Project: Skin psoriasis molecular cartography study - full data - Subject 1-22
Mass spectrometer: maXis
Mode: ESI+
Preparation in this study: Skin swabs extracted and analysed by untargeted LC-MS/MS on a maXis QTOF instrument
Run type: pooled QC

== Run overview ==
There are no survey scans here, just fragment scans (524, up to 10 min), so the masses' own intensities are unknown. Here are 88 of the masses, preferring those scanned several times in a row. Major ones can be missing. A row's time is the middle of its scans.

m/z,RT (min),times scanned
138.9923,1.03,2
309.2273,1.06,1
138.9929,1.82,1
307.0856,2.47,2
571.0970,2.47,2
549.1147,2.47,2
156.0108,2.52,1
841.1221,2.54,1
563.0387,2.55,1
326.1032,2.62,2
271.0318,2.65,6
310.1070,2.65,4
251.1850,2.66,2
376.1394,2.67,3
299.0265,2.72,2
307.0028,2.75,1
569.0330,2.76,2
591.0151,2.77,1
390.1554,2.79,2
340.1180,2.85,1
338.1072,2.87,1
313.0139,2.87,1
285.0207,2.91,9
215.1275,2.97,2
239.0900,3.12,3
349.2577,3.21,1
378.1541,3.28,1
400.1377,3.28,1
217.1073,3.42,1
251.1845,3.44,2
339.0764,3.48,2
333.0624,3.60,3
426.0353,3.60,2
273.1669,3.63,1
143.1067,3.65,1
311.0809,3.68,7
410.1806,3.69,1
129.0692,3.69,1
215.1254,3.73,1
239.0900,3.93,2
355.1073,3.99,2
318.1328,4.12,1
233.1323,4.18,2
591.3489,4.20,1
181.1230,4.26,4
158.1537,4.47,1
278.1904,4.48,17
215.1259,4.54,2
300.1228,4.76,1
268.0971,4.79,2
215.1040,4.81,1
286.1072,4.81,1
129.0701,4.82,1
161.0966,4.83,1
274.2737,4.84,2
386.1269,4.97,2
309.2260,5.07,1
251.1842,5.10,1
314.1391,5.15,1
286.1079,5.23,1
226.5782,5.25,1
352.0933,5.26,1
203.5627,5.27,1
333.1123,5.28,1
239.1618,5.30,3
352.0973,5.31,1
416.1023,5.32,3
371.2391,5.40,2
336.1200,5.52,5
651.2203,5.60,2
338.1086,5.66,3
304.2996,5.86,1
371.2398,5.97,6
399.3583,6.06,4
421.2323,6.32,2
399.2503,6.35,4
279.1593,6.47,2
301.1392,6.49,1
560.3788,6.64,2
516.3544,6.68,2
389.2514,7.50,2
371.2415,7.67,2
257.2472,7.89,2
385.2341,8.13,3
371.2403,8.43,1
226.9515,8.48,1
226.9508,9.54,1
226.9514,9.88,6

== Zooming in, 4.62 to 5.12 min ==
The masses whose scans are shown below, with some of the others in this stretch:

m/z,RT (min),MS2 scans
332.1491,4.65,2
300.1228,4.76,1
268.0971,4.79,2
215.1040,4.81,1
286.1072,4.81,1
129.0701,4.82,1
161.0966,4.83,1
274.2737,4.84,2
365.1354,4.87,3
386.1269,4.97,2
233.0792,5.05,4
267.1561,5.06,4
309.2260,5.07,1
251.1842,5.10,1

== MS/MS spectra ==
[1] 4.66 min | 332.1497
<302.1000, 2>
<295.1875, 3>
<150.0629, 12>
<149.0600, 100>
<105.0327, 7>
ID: The ion is C18H22NO5+. A better scan would help confirm this. Confidence 0.97.
Fragment ions:
  m/z 105.0327 C7H5O+
  m/z 149.0600 C9H9O2+

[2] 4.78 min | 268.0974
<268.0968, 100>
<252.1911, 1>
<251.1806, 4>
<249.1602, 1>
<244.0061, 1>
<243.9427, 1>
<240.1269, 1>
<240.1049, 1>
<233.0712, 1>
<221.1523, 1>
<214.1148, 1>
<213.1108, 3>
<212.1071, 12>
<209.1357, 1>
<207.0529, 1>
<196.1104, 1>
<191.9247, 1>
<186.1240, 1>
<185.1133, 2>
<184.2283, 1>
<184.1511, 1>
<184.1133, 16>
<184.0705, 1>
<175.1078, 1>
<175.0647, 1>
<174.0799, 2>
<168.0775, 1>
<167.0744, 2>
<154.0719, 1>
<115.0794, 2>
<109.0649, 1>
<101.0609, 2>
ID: Tentative composition C16H14NO3+. A better scan would help confirm this. Confidence 0.83.
Fragment ions:
  m/z 109.0649 C7H9O+
  m/z 184.1133 C13H14N+ (loss of C3O3)
  m/z 196.1104 C14H14N+ (loss of C2O3)
  m/z 212.1071 C14H14NO+ (loss of C2O2)
  m/z 268.0968 precursor

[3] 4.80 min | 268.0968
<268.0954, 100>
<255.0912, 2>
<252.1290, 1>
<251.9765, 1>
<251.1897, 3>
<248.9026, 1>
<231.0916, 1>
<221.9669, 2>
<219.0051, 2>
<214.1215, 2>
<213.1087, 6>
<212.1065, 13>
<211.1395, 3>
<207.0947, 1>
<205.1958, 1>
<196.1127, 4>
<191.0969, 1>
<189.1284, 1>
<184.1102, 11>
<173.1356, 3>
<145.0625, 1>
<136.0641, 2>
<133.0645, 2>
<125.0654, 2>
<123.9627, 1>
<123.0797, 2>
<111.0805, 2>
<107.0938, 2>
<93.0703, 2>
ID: Tentative composition C16H14NO3+.

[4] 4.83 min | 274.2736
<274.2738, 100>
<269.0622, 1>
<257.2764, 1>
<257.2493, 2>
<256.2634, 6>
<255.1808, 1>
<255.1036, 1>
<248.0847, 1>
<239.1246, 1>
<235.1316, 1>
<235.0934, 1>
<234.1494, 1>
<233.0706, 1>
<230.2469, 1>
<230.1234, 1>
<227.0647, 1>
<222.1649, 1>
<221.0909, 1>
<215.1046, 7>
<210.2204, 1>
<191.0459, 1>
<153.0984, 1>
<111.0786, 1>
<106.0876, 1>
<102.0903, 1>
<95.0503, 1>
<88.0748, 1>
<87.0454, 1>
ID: The ion is C16H36NO2+.

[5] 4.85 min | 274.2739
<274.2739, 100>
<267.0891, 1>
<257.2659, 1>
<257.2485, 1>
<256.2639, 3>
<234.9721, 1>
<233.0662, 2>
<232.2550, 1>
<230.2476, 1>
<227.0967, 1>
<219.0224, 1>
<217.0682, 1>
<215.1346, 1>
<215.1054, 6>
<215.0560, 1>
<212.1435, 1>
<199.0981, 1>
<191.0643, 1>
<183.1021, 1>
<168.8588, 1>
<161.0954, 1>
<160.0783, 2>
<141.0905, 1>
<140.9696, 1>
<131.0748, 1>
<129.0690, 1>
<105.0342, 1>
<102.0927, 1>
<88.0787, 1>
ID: Tentative composition C16H36NO2+.

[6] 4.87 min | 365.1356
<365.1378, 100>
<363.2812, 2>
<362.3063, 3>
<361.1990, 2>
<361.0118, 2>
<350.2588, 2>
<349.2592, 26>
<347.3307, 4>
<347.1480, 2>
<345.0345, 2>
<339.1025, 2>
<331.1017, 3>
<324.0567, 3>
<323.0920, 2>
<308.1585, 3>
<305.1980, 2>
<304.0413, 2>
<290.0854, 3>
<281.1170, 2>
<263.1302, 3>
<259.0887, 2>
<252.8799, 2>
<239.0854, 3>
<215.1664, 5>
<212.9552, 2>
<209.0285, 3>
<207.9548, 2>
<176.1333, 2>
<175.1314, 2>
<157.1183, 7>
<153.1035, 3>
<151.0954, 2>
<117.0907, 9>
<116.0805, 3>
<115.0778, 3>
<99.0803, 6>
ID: The ion is C20H22NaO5+. Another ion of the same compound would help confirm this.

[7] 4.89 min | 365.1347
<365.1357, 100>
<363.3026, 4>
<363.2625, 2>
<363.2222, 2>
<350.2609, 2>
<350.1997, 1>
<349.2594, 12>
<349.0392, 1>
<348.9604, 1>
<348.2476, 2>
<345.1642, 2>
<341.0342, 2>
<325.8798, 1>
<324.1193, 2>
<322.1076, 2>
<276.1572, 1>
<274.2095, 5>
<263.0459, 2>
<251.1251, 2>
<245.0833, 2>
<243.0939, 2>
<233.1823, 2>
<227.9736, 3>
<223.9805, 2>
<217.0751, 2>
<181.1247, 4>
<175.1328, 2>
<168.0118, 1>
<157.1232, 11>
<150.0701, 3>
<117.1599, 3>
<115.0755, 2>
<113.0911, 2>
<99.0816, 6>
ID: By mass alone: 157.1232 C9H17O2+, 99.0816 C6H11O+.

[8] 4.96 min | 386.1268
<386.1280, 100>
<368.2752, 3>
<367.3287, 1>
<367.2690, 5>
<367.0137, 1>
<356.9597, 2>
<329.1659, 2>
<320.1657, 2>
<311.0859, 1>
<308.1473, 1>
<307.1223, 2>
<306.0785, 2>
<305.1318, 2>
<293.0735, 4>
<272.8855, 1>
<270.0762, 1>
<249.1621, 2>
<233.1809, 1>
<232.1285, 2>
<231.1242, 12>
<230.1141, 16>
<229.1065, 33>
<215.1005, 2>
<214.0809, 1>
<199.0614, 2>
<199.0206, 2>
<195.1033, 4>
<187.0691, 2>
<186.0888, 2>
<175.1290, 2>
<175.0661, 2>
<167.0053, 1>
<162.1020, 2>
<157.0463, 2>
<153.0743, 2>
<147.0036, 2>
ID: Tentative composition C18H20N5O3S+. Confidence 0.69.
Fragment ions:
  m/z 153.0743 C9H13S+
  m/z 162.1020 C9H12N3+
  m/z 199.0206 C12H7OS+
  m/z 199.0614 C10H7N4O+
  m/z 229.1065 C12H13N4O+
  m/z 231.1242 C12H15N4O+
  m/z 293.0735 C17H13N2OS+ (loss of CH7N3O2)
  m/z 311.0859 C17H15N2O2S+ (loss of CH5N3O)
  m/z 386.1280 precursor

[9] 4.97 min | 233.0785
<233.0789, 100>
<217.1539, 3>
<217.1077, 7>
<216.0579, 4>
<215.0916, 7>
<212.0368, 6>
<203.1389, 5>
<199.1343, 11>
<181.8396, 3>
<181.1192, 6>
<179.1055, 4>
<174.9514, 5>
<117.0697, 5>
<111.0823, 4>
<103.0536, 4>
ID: Tentative composition C11H14NaO4+. A better scan would help confirm this.

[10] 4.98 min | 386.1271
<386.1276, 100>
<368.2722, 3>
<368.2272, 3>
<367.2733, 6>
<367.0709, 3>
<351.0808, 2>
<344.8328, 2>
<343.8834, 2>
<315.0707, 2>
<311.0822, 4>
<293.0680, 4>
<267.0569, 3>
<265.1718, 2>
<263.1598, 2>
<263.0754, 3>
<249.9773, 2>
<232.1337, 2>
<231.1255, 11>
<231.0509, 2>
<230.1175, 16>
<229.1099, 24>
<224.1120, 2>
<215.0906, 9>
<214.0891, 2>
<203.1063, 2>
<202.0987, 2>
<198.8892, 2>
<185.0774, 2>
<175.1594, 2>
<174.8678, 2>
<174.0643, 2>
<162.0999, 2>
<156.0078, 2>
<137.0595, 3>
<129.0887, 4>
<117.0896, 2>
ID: C18H20N5O3S+; most likely C18H19N5O3S as [M+H]+. No structure assigned. Confidence 0.84.
Fragment ions:
  m/z 137.0595 C8H9O2+
  m/z 203.1063 C13H15O2+
  m/z 214.0891 C10H16NO2S+
  m/z 230.1175 C14H16NO2+
  m/z 231.0509 C10H7N4O3+
  m/z 232.1337 C14H18NO2+
  m/z 315.0707 C18H11N4S+
  m/z 386.1276 precursor
Chance of each structure for C18H19N5O3S [M+H]+:
  0.17 COc1ccc(C)c(Nc2nccnc2NS(=O)(=O)c2cccc(N)c2)c1
  0.04 Nc1ccc(S(=O)(=O)Nc2nc3ccccc3nc2N2CCOCC2)cc1
  0.79 not listed

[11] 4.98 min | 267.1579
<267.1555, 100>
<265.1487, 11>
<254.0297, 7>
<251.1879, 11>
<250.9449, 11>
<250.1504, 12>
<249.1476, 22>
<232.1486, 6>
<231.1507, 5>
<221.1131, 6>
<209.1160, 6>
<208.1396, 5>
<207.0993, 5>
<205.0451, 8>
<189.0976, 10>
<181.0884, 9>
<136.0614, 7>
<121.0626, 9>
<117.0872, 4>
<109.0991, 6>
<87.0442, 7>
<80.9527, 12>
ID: Precursor loses H2O to 249.1476. By mass alone: 87.0442 C4H7O2+.

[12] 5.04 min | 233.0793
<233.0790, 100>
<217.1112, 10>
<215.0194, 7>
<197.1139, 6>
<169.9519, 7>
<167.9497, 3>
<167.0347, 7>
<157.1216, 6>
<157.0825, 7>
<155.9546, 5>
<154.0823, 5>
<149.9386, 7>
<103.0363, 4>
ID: Tentative composition C11H14NaO4+.

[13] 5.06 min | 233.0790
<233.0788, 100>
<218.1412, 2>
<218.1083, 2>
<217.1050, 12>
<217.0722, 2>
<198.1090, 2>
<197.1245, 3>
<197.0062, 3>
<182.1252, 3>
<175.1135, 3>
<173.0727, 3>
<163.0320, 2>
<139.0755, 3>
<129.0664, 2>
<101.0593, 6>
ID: Tentative composition C11H14NaO4+. A better scan would help confirm this.

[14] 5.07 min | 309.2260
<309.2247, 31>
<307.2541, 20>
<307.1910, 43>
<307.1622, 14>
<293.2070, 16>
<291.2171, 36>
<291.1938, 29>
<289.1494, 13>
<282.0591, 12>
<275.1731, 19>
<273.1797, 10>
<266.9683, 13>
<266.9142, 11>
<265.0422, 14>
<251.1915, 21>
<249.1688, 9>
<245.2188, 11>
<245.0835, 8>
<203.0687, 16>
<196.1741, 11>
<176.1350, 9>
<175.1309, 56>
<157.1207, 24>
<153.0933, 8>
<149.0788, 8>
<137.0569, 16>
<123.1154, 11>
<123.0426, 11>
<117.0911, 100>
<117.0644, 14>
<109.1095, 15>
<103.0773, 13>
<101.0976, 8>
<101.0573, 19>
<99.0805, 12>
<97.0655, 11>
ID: Precursor loses H2O to 291.2171. By mass alone: 97.0655 C6H9O+.

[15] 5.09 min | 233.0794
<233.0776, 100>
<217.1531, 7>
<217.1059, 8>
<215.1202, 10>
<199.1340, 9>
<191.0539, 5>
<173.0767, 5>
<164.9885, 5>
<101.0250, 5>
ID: Tentative composition C11H14NaO4+. A better scan would help confirm this.

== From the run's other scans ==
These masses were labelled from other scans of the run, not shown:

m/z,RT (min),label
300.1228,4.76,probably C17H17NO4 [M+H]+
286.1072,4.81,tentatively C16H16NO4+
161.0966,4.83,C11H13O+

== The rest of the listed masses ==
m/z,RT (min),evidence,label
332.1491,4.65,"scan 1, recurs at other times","probably C18H22NO5+ (perhaps background, or a peak's tail)"
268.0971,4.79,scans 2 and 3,tentatively C16H14NO3+
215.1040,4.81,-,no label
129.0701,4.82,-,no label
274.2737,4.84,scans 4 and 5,probably C16H36NO2+
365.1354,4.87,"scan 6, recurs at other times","probably C20H22NaO5+ (perhaps background, or a peak's tail)"
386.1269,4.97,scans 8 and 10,probably C18H19N5O3S [M+H]+
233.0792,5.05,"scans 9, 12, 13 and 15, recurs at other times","tentatively C11H14NaO4+ (perhaps background, or a peak's tail)"
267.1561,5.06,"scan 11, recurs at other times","no label (perhaps background, or a peak's tail)"
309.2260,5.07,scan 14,no label
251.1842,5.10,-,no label